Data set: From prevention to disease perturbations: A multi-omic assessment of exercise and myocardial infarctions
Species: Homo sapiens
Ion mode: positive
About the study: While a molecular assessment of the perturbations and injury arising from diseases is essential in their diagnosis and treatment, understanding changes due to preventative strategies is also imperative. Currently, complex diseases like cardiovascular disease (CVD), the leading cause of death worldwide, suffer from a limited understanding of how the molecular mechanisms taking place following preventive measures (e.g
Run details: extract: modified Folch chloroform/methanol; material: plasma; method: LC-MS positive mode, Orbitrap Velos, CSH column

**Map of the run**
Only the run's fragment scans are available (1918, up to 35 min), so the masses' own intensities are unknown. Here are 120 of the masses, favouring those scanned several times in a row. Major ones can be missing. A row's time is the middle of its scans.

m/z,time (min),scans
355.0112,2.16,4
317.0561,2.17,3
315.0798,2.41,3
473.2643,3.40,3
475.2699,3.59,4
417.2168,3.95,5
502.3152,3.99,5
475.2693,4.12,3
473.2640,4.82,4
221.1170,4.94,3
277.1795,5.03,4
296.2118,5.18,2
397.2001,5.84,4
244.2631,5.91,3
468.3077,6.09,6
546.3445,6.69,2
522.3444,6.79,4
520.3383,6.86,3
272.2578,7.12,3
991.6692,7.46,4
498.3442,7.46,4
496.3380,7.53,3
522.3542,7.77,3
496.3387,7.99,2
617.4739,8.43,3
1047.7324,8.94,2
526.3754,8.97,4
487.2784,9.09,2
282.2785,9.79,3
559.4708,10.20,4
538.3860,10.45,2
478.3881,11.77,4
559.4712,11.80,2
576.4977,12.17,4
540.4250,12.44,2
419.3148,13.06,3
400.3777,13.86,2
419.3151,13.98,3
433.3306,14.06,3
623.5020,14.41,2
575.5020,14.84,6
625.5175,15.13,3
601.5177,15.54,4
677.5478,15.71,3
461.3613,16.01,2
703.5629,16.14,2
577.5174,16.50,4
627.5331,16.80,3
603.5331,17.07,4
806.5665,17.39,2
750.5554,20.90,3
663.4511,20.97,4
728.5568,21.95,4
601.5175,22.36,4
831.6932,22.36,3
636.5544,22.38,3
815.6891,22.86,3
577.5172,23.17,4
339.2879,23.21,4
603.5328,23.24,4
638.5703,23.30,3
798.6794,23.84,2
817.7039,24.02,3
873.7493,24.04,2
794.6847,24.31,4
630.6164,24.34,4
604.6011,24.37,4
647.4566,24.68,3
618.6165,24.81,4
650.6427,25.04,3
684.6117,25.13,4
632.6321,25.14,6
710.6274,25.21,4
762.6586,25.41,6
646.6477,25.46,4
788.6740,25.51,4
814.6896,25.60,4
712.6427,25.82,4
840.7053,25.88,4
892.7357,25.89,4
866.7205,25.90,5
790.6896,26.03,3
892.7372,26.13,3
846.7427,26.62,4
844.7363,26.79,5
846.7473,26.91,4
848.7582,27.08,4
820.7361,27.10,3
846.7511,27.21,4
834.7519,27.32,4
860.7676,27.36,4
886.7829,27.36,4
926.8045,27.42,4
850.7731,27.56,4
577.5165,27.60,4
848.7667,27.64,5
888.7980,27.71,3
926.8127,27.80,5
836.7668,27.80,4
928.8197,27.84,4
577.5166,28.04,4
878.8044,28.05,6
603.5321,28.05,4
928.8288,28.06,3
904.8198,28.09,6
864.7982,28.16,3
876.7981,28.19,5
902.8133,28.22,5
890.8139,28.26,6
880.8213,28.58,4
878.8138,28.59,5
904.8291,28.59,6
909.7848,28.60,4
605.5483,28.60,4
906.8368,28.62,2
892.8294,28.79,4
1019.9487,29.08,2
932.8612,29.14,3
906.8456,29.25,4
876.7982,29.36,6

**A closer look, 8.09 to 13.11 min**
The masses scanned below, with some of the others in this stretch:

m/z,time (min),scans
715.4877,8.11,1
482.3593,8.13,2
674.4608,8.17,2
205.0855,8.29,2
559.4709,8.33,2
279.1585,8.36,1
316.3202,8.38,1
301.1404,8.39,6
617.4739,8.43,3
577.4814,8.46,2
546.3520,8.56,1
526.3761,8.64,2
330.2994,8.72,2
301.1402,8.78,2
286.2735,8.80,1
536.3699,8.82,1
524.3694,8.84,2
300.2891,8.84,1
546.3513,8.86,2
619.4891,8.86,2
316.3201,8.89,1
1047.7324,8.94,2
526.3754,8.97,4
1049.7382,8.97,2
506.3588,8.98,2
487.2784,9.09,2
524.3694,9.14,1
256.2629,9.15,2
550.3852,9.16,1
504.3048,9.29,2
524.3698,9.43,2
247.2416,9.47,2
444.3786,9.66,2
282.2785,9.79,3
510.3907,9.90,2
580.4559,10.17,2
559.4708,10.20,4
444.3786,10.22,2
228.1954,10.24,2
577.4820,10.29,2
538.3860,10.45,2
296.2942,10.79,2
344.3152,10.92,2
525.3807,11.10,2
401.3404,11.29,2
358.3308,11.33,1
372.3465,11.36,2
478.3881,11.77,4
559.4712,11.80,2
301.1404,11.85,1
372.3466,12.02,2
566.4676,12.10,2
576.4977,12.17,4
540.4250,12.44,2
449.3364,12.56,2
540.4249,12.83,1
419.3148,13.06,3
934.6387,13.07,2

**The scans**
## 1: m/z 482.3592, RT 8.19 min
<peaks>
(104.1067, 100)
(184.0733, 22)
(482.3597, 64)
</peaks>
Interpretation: Likely the lipid LPC O-16:0 (C24H52NO6P, [M+H]+). Confidence 0.84.
Peak assignments:
- 482.3597 C24H53NO6P+ (precursor)
- 184.0733 C5H15NO4P+
- 104.1067 C5H14NO+

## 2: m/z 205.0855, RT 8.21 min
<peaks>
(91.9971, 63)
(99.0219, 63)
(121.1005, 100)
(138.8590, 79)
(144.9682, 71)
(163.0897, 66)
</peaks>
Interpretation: Ion formula probably C12H13O3+.

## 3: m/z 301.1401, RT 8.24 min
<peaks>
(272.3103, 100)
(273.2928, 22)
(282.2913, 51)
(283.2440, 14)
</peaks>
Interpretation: Ion formula probably C16H22NaO4+. Much of the strong signal is not assigned to this ion.

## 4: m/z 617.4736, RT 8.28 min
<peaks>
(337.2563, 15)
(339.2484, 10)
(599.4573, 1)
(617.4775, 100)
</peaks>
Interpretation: Ion formula probably C36H66NaO6+. This scan alone may not settle the call.

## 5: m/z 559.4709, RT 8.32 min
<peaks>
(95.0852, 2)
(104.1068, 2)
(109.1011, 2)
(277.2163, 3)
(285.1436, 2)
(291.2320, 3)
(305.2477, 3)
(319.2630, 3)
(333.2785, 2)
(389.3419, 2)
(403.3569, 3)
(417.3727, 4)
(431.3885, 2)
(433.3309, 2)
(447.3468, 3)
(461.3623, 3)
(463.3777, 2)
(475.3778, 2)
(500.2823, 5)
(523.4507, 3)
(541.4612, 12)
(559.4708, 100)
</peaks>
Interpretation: Ion formula probably C36H63O4+. Confidence 0.60.
Peak assignments:
- 559.4708 C36H63O4+ (precursor)
- 541.4612 C36H61O3+ (H2O lost)
- 523.4507 C36H59O2+ (2 H2O lost)
- 475.3778 C30H51O4+ (C6H12 lost)
- 463.3777 C29H51O4+ (C7H12 lost)
- 461.3623 C29H49O4+ (C7H14 lost)
- 447.3468 C28H47O4+ (C8H16 lost)
- 433.3309 C27H45O4+ (C9H18 lost)
- 431.3885 C29H51O2+ (C7H12O2 lost)
- 417.3727 C28H49O2+ (C8H14O2 lost)
- 403.3569 C27H47O2+ (C9H16O2 lost)
- 389.3419 C26H45O2+ (C10H18O2 lost)
- 333.2785 C22H37O2+
- 319.2630 C21H35O2+
- 305.2477 C20H33O2+
- 291.2320 C19H31O2+
- 277.2163 C18H29O2+
- 109.1011 C8H13+
- 95.0852 C7H11+

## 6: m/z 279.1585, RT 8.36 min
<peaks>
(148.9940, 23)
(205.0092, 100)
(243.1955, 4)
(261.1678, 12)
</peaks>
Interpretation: The ion is C16H23O4+. This scan alone may not settle the call. Much of the strong signal is not assigned to this ion.

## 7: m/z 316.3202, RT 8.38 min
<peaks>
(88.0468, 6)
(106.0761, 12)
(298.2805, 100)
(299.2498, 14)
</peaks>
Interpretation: Ion formula probably C19H42NO2+.

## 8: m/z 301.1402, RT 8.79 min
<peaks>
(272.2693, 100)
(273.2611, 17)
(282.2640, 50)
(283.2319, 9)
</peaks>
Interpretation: Ion formula probably C16H22NaO4+. Much of the strong signal is not assigned to this ion.

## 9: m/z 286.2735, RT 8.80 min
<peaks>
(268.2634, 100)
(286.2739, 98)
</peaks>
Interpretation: A weak lead: SPB 17:1;O2, C17H35NO2, [M+H]+. Confidence 0.53.
Peak assignments:
- 286.2739 C17H36NO2+ (precursor)
- 268.2634 C17H34NO+ (H2O lost)

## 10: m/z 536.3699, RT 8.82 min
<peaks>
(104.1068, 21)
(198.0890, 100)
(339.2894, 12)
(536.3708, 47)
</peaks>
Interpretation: Likely the lipid LPC 19:1 or its isomer PC O-19:1 (C27H54NO7P, [M+H]+). Confidence 0.83.
Peak assignments:
- 536.3708 C27H55NO7P+ (precursor)
- 339.2894 C21H39O3+ (C6H16NO4P lost)
- 198.0890 C6H17NO4P+
- 104.1068 C5H14NO+

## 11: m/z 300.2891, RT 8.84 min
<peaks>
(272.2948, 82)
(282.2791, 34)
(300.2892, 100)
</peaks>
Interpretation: C18H38NO2+; most likely C18H37NO2 as [M+H]+. No structure assigned. Confidence 0.77.
Peak assignments:
- 300.2892 C18H38NO2+ (precursor)
- 282.2791 C18H36NO+ (H2O lost)
- 272.2948 C17H38NO+ (CO lost)

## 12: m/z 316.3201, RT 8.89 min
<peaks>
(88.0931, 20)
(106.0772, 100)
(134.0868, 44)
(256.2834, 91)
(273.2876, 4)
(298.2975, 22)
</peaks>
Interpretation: The ion is C19H42NO2+.

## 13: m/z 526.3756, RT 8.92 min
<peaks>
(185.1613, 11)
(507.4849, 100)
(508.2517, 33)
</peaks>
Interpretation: Ion formula probably C26H55NO7P+. What was isolated is the M+2 isotope of that ion.

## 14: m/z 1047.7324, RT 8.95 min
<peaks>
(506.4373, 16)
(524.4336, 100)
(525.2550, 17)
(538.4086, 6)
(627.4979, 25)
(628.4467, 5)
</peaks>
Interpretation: The ion is C52H109N2O14P2+. This scan alone may not settle the call. Much of the strong signal is not assigned to this ion.

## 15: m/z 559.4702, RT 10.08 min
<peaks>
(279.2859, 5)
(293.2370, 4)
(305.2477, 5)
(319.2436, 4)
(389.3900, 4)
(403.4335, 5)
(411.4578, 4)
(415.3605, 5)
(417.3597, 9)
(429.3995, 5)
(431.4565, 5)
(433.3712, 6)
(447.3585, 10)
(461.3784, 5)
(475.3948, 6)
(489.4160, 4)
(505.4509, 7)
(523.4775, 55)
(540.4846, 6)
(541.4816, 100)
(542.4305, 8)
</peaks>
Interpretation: The ion is C36H63O4+. This scan alone may not settle the call. Much of the strong signal is not assigned to this ion.

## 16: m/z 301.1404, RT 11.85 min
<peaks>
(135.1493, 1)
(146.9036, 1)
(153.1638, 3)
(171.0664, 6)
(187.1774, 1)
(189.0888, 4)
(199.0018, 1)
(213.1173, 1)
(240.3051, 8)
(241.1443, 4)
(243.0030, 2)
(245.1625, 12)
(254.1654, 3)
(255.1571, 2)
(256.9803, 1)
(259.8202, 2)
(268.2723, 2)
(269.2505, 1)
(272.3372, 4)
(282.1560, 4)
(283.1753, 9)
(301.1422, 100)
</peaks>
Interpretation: Ion formula probably C16H22NaO4+.

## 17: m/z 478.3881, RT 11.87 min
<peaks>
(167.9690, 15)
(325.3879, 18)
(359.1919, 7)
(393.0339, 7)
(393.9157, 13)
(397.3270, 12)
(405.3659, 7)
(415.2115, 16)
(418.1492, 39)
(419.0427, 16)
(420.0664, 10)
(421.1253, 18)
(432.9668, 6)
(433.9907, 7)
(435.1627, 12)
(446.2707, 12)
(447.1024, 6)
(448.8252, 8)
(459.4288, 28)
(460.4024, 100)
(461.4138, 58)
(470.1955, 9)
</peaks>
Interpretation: Ion formula probably C29H52NO4+. Much of the strong signal is not assigned to this ion.

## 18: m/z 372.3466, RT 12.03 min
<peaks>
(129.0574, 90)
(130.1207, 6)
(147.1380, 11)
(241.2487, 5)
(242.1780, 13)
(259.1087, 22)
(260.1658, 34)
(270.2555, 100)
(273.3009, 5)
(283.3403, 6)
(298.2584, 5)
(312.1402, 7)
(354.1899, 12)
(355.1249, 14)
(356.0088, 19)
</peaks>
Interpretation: Ion formula probably C22H46NO3+.

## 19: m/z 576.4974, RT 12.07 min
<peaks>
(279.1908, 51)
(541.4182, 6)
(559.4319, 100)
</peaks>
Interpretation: Ion formula probably C36H66NO4+. This scan alone may not settle the call. Much of the strong signal is not assigned to this ion.

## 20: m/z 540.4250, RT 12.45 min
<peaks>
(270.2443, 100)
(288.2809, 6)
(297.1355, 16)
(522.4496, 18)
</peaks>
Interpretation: Ion formula probably C31H58NO6+. This scan alone may not settle the call.

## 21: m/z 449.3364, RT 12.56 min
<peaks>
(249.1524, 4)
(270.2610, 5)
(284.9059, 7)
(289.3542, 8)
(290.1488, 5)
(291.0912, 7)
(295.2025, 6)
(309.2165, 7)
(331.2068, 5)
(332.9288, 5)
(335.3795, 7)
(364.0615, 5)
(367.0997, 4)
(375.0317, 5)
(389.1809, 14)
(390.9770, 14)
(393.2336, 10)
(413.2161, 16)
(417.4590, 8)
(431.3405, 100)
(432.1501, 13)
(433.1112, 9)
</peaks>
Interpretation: Ion formula probably C26H45N2O4+. This scan alone may not settle the call. Much of the strong signal is not assigned to this ion.

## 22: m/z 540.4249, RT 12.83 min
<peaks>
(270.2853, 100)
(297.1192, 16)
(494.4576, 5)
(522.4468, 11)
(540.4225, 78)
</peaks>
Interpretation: Ion formula probably C31H58NO6+. This scan alone may not settle the call. Much of the strong signal is not assigned to this ion.

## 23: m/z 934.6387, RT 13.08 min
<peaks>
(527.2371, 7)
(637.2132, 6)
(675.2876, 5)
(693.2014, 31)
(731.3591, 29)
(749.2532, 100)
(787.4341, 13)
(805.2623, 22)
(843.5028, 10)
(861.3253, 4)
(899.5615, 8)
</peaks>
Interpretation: Ion formula probably C56H88NO10+. This scan alone may not settle the call. Much of the strong signal is not assigned to this ion.

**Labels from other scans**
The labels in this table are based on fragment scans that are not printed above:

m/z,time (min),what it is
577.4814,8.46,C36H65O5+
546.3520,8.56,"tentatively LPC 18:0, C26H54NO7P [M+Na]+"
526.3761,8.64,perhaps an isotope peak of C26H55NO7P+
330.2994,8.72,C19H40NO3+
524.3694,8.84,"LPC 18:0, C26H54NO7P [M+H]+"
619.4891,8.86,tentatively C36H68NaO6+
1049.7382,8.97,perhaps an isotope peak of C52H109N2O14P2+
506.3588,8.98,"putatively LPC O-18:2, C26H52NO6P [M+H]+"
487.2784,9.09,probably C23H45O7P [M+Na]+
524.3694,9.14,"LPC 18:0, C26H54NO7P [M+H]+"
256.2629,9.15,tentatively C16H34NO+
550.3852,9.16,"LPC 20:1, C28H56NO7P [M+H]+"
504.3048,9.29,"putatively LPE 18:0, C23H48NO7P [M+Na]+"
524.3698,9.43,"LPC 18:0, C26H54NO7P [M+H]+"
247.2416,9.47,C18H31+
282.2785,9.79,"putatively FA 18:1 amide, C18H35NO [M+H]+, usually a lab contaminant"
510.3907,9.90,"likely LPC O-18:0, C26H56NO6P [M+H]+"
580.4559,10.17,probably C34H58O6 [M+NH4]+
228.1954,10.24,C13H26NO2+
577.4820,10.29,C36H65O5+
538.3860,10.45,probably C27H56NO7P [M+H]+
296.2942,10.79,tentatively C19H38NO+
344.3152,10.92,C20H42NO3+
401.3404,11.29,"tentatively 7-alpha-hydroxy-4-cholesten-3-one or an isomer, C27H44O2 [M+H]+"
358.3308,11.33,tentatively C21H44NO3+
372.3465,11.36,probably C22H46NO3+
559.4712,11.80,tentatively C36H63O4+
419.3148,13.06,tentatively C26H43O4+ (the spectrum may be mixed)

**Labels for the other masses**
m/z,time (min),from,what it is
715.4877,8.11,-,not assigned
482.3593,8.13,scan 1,"likely LPC O-16:0, C24H52NO6P [M+H]+"
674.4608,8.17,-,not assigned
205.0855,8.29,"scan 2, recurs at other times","tentatively C12H13O3+ (perhaps background, or a peak's tail)"
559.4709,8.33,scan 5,tentatively C36H63O4+
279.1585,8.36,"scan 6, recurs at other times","probably C16H23O4+ (the spectrum may be mixed) (perhaps background, or a peak's tail)"
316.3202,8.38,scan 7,tentatively C19H42NO2+
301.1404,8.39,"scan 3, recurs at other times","tentatively C16H22NaO4+ (the spectrum may be mixed) (perhaps background, or a peak's tail)"
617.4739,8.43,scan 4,tentatively C36H66NaO6+
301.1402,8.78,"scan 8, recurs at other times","tentatively C16H22NaO4+ (the spectrum may be mixed) (perhaps background, or a peak's tail)"
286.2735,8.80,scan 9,"tentatively SPB 17:1;O2, C17H35NO2 [M+H]+"
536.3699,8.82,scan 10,"likely LPC 19:1 or its isomer PC O-19:1, C27H54NO7P [M+H]+"
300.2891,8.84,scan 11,probably C18H37NO2 [M+H]+
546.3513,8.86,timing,probably [M+Na]+ of the molecule that gives 524.3694 (LPC 18:0)
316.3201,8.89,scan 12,probably C19H42NO2+
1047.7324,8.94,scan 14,probably C52H109N2O14P2+ (the spectrum may be mixed)
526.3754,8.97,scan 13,perhaps an isotope peak of C26H55NO7P+
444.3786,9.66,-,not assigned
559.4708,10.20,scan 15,probably C36H63O4+ (the spectrum may be mixed)
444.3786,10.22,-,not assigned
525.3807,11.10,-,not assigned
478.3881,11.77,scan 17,tentatively C29H52NO4+ (the spectrum may be mixed)
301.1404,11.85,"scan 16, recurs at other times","tentatively C16H22NaO4+ (perhaps background, or a peak's tail)"
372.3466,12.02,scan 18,tentatively C22H46NO3+
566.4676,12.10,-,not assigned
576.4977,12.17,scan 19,tentatively C36H66NO4+ (the spectrum may be mixed)
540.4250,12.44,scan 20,tentatively C31H58NO6+
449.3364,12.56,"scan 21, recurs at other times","tentatively C26H45N2O4+ (the spectrum may be mixed) (perhaps background, or a peak's tail)"
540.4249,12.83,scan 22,tentatively C31H58NO6+ (the spectrum may be mixed)
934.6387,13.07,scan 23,tentatively C56H88NO10+ (the spectrum may be mixed)

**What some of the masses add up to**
- At 8.84 min, 2 masses probably come from one molecule, LPC 18:0 (C26H54NO7P): 524.3694 [M+H]+ and 546.3513 [M+Na]+.